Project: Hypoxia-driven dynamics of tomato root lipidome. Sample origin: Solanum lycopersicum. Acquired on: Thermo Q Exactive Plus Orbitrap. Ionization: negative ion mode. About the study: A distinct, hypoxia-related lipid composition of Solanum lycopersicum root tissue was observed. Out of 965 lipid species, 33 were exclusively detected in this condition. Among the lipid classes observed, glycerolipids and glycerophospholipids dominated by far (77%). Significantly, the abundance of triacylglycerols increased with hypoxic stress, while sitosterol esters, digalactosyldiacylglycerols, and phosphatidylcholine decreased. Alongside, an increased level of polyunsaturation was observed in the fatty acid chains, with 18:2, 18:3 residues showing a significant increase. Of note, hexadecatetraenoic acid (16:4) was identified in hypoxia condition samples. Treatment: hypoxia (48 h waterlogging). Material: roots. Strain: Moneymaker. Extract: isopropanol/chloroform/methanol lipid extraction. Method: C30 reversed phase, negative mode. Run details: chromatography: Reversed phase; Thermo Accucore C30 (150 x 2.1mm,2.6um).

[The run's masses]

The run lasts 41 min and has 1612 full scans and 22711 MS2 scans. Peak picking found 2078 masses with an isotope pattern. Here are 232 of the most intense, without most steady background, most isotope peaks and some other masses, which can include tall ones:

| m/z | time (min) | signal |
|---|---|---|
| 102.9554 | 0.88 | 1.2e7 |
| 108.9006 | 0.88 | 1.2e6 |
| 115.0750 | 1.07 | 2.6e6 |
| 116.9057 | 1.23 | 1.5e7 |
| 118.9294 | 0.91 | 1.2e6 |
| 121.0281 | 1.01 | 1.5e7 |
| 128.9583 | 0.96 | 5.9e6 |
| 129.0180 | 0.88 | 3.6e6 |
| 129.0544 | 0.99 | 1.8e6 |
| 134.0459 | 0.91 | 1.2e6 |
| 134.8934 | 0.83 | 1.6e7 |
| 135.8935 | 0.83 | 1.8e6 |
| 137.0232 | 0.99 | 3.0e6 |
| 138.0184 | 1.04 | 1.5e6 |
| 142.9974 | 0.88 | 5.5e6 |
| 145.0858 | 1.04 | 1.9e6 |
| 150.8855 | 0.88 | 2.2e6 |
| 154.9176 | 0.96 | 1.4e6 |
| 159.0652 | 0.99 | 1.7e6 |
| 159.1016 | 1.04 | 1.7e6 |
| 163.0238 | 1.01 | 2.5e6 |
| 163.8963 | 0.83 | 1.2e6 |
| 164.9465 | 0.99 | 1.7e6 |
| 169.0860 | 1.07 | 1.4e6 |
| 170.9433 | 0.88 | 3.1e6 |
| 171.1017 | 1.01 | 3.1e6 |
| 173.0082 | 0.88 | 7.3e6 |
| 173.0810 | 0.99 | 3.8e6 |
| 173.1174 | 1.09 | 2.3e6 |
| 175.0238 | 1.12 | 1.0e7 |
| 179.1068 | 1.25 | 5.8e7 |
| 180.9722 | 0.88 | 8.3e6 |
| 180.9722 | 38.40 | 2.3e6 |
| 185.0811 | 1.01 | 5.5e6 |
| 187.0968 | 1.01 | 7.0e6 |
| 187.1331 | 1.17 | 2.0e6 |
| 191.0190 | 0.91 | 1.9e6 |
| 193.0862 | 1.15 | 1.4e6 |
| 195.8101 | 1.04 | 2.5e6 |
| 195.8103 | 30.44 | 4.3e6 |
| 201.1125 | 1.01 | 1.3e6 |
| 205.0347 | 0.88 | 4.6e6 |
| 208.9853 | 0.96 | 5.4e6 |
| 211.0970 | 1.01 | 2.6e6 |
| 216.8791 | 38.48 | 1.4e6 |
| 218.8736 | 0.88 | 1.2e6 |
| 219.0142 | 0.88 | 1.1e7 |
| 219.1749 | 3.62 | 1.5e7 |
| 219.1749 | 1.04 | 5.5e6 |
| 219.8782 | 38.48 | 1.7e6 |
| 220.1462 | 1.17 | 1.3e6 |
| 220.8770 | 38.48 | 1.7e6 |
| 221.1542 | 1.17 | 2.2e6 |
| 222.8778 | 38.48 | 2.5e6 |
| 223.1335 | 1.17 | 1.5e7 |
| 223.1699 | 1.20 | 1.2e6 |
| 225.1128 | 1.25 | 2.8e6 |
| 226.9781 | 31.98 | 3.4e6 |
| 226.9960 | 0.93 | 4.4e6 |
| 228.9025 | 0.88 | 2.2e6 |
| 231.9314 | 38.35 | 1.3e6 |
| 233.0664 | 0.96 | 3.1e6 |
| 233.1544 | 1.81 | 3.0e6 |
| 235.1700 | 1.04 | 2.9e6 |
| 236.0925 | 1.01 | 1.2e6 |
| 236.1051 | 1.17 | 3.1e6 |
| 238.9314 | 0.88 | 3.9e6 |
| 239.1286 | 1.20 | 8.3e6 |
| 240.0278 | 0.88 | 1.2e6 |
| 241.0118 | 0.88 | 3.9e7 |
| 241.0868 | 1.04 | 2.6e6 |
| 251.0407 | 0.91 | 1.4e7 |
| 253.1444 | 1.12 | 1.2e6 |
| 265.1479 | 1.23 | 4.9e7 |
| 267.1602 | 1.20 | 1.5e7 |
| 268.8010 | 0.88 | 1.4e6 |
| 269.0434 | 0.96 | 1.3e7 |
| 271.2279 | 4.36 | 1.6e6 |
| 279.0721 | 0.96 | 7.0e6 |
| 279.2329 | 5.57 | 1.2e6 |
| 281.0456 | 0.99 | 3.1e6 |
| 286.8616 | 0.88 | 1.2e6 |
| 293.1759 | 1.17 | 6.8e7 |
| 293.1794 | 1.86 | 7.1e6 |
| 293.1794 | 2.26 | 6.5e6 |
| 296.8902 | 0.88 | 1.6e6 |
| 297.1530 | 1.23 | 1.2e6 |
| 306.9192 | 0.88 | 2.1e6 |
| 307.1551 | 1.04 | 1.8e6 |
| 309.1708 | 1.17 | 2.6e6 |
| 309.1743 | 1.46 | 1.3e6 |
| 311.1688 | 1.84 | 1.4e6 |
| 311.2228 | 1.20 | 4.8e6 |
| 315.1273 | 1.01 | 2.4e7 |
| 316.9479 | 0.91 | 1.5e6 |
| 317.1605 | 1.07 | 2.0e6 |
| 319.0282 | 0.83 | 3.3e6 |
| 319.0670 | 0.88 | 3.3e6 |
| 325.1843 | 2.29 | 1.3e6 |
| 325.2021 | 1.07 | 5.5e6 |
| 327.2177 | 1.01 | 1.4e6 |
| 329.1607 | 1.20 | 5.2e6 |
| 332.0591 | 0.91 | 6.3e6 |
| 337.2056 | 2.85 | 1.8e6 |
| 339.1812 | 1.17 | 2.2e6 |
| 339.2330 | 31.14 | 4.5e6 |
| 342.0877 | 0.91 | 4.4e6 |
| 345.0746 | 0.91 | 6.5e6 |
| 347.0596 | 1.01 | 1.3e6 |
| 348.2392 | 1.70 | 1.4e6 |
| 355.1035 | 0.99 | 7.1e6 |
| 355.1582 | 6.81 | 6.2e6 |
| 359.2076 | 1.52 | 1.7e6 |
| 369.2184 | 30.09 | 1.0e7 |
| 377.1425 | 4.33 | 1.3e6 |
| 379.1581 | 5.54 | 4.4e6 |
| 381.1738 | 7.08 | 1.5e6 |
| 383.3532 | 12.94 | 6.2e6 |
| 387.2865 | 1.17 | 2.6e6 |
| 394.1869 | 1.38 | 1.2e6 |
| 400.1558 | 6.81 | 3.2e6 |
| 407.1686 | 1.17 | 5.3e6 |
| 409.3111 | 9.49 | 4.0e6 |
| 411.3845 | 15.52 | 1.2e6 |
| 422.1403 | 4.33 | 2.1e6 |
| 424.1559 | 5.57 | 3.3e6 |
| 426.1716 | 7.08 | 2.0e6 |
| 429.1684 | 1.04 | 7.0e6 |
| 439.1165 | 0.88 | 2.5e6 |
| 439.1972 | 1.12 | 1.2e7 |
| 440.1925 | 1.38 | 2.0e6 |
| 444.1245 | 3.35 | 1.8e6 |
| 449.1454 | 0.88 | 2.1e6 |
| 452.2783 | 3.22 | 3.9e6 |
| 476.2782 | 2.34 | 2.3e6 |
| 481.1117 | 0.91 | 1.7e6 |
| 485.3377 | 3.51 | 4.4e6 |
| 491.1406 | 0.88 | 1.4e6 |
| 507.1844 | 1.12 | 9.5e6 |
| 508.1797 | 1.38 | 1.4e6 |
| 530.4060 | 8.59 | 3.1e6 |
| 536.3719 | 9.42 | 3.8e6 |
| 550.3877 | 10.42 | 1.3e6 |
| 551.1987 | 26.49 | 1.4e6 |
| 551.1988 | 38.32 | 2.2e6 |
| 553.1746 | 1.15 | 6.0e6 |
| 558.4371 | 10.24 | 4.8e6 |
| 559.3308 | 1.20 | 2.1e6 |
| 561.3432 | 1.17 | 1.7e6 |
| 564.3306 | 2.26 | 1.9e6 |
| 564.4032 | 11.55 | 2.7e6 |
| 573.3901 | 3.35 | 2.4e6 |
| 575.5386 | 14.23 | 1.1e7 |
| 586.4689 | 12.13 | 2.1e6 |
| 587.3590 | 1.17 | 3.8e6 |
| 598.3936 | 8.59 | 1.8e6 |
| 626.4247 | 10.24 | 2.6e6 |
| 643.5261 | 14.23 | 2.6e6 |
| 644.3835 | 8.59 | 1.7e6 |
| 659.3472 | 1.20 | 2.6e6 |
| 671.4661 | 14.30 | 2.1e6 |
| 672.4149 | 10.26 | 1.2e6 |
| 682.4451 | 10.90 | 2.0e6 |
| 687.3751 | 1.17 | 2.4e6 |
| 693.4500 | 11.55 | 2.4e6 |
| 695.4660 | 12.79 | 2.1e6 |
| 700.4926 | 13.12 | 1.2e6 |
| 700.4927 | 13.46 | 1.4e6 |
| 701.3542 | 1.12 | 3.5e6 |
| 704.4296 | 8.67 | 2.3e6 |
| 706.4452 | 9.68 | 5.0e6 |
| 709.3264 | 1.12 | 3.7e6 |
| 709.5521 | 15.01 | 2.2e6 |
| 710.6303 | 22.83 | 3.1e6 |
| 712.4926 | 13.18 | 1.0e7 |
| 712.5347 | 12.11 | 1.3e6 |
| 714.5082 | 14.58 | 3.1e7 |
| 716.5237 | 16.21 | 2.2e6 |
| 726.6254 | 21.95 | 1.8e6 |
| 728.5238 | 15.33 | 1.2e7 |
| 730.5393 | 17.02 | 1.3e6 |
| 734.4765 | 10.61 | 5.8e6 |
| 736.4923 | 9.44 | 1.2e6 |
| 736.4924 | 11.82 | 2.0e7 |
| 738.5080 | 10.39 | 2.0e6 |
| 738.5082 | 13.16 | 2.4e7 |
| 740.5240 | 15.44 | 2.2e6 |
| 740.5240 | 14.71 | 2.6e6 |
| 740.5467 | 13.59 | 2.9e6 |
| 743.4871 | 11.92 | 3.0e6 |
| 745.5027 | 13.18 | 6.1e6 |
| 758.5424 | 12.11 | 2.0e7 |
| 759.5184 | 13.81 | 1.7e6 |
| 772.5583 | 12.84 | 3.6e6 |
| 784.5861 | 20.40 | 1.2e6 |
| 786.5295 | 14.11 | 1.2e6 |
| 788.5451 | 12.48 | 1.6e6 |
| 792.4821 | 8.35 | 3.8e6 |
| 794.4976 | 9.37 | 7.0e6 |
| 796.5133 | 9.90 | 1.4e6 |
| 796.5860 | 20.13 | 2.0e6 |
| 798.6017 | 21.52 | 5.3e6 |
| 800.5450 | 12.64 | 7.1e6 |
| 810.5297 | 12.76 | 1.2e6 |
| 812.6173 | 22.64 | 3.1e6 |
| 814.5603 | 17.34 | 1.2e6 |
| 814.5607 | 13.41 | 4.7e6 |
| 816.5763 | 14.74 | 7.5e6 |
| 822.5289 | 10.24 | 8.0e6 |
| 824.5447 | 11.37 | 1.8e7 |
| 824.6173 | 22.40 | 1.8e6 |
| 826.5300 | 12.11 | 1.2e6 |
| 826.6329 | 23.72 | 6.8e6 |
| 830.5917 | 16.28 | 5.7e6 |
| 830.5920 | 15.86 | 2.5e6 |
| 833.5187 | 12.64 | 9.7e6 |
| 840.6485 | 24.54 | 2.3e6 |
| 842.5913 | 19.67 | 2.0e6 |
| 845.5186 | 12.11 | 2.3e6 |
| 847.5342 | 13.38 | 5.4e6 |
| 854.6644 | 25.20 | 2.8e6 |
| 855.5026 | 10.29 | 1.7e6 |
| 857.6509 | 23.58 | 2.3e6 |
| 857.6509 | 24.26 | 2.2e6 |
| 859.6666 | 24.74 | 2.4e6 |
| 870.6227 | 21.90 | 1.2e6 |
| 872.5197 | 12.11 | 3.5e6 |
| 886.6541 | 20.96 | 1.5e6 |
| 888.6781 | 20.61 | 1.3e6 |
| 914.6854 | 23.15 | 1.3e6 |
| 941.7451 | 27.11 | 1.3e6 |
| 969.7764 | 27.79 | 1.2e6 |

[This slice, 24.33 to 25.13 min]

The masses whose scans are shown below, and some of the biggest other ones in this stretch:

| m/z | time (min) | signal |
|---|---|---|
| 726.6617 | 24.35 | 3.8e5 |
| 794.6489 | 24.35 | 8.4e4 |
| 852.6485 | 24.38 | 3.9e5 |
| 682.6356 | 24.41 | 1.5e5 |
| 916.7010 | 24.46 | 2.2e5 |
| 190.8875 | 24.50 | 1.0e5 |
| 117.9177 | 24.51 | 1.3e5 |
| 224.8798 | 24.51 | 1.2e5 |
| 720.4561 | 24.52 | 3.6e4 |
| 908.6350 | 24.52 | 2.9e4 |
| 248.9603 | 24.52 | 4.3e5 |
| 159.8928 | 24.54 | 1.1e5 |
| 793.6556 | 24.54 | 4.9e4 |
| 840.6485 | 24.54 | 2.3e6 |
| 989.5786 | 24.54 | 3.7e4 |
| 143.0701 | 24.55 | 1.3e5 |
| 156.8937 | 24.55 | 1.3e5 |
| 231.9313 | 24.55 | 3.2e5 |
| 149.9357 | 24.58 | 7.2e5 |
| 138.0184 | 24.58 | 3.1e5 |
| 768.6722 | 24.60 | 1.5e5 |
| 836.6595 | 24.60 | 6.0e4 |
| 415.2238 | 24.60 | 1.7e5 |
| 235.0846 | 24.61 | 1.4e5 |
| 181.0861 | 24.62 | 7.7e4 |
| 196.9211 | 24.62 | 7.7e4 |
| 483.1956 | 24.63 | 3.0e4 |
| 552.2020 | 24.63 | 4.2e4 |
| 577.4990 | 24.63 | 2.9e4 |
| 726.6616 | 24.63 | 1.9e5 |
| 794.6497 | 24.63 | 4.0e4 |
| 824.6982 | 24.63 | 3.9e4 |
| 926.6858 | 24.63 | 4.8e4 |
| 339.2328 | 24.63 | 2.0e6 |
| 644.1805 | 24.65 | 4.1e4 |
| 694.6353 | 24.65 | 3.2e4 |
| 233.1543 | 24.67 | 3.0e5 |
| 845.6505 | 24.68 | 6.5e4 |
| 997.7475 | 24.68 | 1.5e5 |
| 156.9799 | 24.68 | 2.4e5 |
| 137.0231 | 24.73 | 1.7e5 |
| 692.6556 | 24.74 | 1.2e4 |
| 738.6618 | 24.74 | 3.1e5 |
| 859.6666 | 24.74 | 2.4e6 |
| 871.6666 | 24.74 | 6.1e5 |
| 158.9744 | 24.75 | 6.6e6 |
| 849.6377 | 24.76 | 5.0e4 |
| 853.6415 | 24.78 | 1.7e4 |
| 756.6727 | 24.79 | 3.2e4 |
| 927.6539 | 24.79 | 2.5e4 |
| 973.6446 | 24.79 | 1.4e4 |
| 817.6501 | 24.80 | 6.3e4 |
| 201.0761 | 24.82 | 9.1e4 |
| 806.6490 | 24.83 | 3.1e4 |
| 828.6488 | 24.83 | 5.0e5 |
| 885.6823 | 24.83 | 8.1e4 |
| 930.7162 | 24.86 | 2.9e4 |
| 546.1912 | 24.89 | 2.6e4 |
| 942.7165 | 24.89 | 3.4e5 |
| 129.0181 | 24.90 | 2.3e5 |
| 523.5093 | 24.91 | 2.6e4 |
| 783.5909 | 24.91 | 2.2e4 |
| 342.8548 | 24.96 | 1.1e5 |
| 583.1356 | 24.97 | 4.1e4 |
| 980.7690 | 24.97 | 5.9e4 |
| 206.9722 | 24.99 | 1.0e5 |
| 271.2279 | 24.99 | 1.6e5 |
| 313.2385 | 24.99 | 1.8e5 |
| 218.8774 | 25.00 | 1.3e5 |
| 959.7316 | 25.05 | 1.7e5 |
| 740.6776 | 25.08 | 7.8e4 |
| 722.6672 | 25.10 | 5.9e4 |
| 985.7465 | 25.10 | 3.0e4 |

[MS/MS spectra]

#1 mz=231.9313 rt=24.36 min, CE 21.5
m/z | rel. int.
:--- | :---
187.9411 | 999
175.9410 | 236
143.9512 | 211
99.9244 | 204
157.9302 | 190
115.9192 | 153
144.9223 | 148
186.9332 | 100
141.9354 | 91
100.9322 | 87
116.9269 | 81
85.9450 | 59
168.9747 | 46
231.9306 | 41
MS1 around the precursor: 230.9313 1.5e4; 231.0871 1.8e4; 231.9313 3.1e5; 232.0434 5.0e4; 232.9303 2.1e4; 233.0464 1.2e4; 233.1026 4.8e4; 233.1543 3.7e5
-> Likely inorganic or metal-containing ion. Confidence 0.80.

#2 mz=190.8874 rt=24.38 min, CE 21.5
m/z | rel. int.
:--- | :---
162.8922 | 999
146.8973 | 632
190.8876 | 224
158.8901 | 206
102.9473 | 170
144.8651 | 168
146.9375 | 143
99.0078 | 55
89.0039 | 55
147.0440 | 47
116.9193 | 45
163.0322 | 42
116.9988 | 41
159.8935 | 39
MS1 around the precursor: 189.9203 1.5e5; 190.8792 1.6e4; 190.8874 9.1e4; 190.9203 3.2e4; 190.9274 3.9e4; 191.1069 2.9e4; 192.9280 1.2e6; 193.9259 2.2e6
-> Likely inorganic or metal-containing ion. Confidence 0.80. The spectrum may be mixed.

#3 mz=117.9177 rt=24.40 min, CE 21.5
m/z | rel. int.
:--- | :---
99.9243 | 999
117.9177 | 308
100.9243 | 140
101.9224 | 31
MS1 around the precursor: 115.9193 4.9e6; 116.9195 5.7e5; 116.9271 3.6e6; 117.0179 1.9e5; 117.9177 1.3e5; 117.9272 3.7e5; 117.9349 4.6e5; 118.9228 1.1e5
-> Likely inorganic or metal-containing ion. This scan alone may not settle the call. Confidence 0.78. The spectrum may be mixed.

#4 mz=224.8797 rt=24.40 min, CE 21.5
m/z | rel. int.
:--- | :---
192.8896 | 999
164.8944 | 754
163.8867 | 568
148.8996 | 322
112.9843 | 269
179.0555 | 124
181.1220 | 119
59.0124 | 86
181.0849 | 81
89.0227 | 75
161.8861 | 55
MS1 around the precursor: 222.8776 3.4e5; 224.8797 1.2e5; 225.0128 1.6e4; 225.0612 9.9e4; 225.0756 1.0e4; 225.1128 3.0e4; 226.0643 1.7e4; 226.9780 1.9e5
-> Likely inorganic or metal-containing ion. Confidence 0.80. The spectrum may be mixed.

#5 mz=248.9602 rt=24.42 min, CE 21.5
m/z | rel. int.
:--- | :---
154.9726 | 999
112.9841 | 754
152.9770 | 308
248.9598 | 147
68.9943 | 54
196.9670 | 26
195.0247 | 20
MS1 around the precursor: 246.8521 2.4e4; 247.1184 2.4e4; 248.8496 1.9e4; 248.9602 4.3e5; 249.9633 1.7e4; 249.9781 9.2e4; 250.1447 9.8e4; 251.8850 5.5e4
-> Likely inorganic or metal-containing ion. Confidence 0.80.

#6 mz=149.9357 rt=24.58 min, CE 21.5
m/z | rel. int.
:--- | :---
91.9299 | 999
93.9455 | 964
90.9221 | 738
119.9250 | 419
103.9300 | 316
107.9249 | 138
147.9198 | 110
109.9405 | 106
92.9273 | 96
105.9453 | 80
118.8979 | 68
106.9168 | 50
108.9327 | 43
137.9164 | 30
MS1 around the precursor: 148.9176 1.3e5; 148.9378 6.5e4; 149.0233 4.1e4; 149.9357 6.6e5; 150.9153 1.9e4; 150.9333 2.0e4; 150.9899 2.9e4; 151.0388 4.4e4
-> Likely inorganic or metal-containing ion. Confidence 0.80.

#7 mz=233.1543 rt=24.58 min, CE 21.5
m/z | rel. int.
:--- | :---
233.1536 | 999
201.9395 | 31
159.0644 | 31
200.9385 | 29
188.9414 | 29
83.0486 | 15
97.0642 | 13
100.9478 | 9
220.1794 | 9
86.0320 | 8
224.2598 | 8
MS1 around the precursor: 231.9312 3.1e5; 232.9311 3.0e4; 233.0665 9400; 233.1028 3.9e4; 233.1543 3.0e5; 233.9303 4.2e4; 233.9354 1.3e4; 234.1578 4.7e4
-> Likely inorganic or metal-containing ion. This scan alone may not settle the call. Confidence 0.78.

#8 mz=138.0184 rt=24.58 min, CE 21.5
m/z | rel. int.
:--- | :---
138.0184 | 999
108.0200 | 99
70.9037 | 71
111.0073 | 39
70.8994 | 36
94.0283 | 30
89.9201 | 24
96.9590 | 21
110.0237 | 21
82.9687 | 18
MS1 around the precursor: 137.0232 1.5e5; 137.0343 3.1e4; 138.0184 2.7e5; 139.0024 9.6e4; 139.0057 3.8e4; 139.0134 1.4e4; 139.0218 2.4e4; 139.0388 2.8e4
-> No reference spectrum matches. No formula scored well. Mass differences fit HCN to 111.0073, CO to 110.0237, CO2 to 94.0283.

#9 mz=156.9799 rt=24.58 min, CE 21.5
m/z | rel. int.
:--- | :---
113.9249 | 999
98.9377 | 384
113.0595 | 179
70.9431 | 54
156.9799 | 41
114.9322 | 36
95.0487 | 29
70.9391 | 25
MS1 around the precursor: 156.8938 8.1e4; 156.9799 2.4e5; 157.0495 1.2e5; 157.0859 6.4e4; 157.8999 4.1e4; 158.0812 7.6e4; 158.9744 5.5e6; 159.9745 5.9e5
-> Likely inorganic or metal-containing ion. Confidence 0.80. The spectrum may be mixed.

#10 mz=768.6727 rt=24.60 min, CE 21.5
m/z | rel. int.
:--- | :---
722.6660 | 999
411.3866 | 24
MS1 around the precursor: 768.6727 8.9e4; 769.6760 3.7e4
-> The ion is C46H90NO7-. Confidence 1.00. Likely class: Sphingolipids.
Peak formulas, by exact mass: 722.6660: C45H88NO5- (loss of CH2O2)

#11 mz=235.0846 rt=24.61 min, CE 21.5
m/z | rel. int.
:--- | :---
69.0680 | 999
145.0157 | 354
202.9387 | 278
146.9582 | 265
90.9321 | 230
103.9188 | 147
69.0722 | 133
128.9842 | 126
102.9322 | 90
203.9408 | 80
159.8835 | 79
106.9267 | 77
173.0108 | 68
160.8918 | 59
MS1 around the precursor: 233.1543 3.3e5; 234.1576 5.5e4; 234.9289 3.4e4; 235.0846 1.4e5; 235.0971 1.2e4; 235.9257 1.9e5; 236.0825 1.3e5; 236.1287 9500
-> Likely inorganic or metal-containing ion. This scan alone may not settle the call. Confidence 0.78.

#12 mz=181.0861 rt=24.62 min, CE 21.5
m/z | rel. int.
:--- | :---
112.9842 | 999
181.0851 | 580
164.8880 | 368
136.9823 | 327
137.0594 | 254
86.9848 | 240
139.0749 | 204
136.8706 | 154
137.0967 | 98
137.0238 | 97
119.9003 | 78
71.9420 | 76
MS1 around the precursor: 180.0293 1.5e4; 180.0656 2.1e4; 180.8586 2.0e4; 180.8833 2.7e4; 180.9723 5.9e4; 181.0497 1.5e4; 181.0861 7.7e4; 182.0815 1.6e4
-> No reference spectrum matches. No formula scored well. The spectrum may be mixed.

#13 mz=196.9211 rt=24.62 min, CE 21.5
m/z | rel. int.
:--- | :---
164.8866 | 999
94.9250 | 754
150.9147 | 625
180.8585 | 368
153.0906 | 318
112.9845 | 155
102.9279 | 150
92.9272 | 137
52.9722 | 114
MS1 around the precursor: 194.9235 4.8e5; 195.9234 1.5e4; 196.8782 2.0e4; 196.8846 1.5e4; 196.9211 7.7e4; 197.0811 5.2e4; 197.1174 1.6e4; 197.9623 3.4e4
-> Likely inorganic or metal-containing ion. Confidence 0.80. The spectrum may be mixed.

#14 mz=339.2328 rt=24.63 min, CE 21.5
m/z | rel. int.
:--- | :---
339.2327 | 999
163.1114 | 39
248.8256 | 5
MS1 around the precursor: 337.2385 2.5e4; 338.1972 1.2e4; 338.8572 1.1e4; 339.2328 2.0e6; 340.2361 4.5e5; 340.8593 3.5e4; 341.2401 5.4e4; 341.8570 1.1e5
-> Likely 2,2`-Methylenebis(6-tert-butyl-p-cresol), Cc1cc(Cc2cc(C)cc(C(C)(C)C)c2O)c(O)c(C(C)(C)C)c1 (C23H32O2, [M-H]-).

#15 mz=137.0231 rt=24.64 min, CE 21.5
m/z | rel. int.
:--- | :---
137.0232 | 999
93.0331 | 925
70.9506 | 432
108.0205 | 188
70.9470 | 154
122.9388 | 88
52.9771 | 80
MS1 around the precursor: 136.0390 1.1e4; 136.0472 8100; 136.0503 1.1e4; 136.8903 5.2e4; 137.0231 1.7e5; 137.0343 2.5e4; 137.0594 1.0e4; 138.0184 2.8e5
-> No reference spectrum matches. No formula scored well. Mass differences fit CO2 to 93.0331.

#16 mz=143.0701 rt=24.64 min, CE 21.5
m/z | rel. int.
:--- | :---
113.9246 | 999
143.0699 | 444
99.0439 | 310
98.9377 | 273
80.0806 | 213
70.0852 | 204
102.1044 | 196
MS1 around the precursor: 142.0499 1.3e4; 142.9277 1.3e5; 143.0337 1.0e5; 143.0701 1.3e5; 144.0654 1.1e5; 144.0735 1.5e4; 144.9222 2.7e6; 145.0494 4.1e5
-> Likely inorganic or metal-containing ion. This scan alone may not settle the call. Confidence 0.78. The spectrum may be mixed.

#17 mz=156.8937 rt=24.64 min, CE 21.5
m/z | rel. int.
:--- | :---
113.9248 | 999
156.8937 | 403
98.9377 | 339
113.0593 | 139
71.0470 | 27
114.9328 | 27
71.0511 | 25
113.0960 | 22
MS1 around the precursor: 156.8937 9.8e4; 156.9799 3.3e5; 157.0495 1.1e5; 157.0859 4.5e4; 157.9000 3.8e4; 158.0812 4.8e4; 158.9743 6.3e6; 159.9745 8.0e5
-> Likely inorganic or metal-containing ion. Confidence 0.80. The spectrum may be mixed.

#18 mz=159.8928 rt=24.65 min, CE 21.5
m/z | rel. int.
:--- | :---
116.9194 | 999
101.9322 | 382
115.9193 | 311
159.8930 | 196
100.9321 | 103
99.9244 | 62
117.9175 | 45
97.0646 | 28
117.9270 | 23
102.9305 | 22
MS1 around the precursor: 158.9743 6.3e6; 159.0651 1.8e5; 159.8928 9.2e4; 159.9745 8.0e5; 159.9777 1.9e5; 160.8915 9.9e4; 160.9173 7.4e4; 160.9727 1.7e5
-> Likely inorganic or metal-containing ion. Confidence 0.80. The spectrum may be mixed.

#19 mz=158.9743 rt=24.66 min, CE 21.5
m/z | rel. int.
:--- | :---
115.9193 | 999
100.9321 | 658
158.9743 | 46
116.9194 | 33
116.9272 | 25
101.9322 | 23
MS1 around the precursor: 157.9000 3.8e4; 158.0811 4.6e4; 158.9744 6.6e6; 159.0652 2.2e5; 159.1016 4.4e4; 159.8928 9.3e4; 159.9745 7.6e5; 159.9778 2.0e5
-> Likely inorganic or metal-containing ion. Confidence 0.80.

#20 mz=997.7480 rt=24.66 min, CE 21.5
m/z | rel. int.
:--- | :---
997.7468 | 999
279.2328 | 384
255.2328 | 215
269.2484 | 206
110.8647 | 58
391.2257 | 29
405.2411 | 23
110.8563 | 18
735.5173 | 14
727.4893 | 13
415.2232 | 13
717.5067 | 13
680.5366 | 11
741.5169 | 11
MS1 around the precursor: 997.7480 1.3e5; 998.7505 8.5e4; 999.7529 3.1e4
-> Ion C57H106O11P-, likely [M-H]- of C57H107O11P; structure open. Confidence 0.81.
Ranked candidates for C57H107O11P [M-H]-: CCCCCC=CCC=CCCCCCCCC(=O)OC(COC(=O)CCCCCCCCCCCCCCC)COP(=O)(O)OCC(O)COC(=O)CCCCCCCCCCCCCCCC (in silico), p=0.12 | CCCCCC=CCC=CCCCCCCCC(=O)OC(COC(=O)CCCCCCCCCCCCCCCC)COP(=O)(O)OCC(O)COC(=O)CCCCCCCCCCCCCCC (in silico), p=0.05 | CCCCCC=CCC=CCCCCCCCC(=O)OC(COC(=O)CCCCCCCCCCCCCCCC)COP(=O)(O)OCC(CO)OC(=O)CCCCCCCCCCCCCCC (in silico), p=0.03 | none of these, p=0.80
Peak formulas, by exact mass: 255.2328: C16H31O2- | 269.2484: C17H33O2- | 279.2328: C18H31O2- | 391.2257: C19H36O6P- | 405.2411: C20H38O6P- | 997.7468: C57H106O11P- (precursor)

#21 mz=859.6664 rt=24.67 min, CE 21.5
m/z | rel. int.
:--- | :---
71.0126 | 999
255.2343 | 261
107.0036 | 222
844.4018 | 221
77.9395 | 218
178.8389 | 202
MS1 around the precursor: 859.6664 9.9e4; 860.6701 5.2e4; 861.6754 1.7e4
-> Best ion formula, uncertain: C52H91O9-. This scan alone may not settle the call.

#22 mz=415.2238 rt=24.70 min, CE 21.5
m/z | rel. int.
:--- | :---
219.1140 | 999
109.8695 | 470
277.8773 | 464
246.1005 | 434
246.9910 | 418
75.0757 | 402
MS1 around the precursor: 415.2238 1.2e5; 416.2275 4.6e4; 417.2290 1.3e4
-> Best ion formula, uncertain: C23H31N2O5-. Some main peaks are unassigned, so the spectrum may be mixed.

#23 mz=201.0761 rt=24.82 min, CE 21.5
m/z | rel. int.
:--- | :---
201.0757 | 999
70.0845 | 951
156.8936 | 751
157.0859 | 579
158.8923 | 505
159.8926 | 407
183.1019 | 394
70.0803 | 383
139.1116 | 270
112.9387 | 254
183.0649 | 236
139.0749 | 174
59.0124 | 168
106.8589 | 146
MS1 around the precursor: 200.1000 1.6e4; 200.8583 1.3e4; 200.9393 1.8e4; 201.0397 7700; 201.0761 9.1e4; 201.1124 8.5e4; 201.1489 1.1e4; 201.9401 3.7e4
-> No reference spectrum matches. No formula scored well. Mass differences fit CO2 to 157.0859. The spectrum may be mixed.

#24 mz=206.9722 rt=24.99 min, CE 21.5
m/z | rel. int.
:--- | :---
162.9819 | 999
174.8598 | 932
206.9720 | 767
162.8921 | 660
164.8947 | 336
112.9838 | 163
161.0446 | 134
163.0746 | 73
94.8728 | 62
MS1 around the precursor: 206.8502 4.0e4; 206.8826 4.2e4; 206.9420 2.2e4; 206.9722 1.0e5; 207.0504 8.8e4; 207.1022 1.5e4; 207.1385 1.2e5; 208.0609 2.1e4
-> Likely inorganic or metal-containing ion. Confidence 0.80. The spectrum may be mixed.

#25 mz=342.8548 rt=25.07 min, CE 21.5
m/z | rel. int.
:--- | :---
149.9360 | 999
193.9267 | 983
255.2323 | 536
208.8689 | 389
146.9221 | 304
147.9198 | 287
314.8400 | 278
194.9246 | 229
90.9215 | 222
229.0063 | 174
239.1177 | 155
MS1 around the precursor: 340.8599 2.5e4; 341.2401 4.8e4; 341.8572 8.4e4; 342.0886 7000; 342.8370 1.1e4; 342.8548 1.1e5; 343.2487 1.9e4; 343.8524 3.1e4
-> Likely inorganic or metal-containing ion. Confidence 0.80.

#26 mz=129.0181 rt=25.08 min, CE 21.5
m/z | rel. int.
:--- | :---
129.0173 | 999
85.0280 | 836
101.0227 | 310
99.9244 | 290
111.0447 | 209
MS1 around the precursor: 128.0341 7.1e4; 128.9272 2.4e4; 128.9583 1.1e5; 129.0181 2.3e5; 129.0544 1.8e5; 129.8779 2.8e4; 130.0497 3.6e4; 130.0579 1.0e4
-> Likely inorganic or metal-containing ion. This scan alone may not settle the call. Confidence 0.78. The spectrum may be mixed.

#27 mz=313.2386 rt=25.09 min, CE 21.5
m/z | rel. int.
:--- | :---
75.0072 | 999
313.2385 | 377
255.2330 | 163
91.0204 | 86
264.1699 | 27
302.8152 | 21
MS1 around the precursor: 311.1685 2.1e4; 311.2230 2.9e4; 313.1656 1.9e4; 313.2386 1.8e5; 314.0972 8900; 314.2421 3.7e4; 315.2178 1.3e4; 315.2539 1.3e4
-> Ion C18H33O4-, likely [M-H]- of C18H34O4; structure open. Some main peaks are unassigned, so the spectrum may be mixed.

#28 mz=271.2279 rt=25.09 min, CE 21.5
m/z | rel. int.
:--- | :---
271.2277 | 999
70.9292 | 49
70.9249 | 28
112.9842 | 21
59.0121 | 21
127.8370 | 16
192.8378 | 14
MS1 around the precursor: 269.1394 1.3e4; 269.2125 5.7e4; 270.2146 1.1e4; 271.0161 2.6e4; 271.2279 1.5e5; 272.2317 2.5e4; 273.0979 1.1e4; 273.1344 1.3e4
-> Best ion formula, uncertain: C16H31O3-. This scan alone may not settle the call.

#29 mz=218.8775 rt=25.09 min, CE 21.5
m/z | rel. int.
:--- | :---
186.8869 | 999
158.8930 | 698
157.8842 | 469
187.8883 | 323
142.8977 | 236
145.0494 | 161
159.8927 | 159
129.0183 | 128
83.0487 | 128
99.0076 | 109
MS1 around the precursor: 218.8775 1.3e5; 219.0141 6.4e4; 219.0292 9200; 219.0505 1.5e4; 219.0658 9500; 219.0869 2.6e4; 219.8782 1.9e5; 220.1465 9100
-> Likely inorganic or metal-containing ion. Confidence 0.80.

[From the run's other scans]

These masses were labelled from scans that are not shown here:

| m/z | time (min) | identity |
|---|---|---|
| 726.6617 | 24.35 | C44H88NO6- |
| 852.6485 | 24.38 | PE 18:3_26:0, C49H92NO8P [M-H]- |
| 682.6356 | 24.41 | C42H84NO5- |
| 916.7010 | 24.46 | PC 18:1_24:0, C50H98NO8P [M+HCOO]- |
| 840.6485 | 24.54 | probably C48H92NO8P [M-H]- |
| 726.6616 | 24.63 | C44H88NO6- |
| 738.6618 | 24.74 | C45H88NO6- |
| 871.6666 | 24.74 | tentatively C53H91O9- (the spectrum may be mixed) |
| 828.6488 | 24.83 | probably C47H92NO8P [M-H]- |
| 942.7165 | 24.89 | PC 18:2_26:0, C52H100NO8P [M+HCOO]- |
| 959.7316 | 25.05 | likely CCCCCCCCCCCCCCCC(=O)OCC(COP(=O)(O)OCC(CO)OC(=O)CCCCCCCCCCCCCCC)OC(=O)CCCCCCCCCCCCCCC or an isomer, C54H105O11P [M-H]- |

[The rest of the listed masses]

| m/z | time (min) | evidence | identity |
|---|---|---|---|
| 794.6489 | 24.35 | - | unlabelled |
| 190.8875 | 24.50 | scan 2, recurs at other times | probably an inorganic or metal-containing ion (perhaps background, or a peak's tail) |
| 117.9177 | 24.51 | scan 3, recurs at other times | probably an inorganic or metal-containing ion (perhaps background, or a peak's tail) |
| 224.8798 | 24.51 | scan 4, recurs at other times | probably an inorganic or metal-containing ion (perhaps background, or a peak's tail) |
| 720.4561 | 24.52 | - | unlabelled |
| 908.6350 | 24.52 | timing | probably [M-H+HCOONa]- of the molecule that gives 840.6485 (C48H92NO8P) |
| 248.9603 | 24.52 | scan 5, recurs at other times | probably an inorganic or metal-containing ion (perhaps background, or a peak's tail) |
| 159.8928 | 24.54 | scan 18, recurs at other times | probably an inorganic or metal-containing ion (perhaps background, or a peak's tail) |
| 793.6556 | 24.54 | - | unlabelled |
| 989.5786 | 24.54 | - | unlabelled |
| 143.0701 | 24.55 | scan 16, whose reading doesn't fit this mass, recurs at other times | unlabelled (perhaps background, or a peak's tail) |
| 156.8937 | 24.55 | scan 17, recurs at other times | probably an inorganic or metal-containing ion (perhaps background, or a peak's tail) |
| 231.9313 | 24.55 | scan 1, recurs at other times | probably an inorganic or metal-containing ion (perhaps background, or a peak's tail) |
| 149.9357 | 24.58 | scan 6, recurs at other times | probably an inorganic or metal-containing ion (perhaps background, or a peak's tail) |
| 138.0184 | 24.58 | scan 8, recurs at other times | unlabelled (perhaps background, or a peak's tail) |
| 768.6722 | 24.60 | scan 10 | C46H90NO7- |
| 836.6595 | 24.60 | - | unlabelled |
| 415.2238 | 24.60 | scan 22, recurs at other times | tentatively C23H31N2O5- (the spectrum may be mixed) (perhaps background, or a peak's tail) |
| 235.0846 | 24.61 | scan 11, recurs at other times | probably an inorganic or metal-containing ion (perhaps background, or a peak's tail) |
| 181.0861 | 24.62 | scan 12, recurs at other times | unlabelled (perhaps background, or a peak's tail) |
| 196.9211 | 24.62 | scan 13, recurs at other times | probably an inorganic or metal-containing ion (perhaps background, or a peak's tail) |
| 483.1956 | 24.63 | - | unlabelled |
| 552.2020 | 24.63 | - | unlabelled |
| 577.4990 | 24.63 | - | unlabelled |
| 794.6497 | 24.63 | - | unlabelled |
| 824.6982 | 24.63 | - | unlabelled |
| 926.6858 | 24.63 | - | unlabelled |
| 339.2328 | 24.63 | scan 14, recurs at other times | likely 2,2`-Methylenebis(6-tert-butyl-p-cresol), C23H32O2 [M-H]-, usually a lab contaminant (perhaps background, or a peak's tail) |
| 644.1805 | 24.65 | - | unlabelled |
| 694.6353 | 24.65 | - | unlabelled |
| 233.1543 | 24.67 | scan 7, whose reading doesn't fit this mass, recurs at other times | unlabelled (perhaps background, or a peak's tail) |
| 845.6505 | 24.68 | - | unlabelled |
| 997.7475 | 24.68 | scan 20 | probably C57H107O11P [M-H]- |
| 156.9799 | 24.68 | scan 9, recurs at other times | probably an inorganic or metal-containing ion (perhaps background, or a peak's tail) |
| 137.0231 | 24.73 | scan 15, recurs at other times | unlabelled (perhaps background, or a peak's tail) |
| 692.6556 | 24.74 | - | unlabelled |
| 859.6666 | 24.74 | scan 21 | tentatively C52H91O9- |
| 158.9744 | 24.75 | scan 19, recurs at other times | probably an inorganic or metal-containing ion (perhaps background, or a peak's tail) |
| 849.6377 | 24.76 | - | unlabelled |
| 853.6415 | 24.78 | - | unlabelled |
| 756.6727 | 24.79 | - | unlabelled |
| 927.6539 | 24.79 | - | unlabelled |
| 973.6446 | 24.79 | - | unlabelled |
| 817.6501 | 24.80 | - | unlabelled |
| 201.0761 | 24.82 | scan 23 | unlabelled |
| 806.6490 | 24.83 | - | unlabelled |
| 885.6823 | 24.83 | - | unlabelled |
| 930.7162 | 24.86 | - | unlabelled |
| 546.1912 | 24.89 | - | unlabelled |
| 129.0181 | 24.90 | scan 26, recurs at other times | probably an inorganic or metal-containing ion (perhaps background, or a peak's tail) |
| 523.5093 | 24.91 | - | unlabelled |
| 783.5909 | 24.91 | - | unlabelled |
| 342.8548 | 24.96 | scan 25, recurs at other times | probably an inorganic or metal-containing ion (perhaps background, or a peak's tail) |
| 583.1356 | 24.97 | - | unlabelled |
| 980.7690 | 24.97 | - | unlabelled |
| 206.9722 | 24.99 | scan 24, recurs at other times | probably an inorganic or metal-containing ion (perhaps background, or a peak's tail) |
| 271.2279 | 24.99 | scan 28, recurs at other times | tentatively C16H31O3- (perhaps background, or a peak's tail) |
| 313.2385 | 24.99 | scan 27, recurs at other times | probably C18H34O4 [M-H]- (the spectrum may be mixed) (perhaps background, or a peak's tail) |
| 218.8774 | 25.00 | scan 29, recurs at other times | probably an inorganic or metal-containing ion (perhaps background, or a peak's tail) |
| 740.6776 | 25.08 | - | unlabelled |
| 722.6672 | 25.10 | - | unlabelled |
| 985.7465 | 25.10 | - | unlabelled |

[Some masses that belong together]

- At 24.54 min, 2 masses probably come from one molecule, C48H92NO8P: 840.6485 [M-H]- and 908.6350 [M-H+HCOONa]-.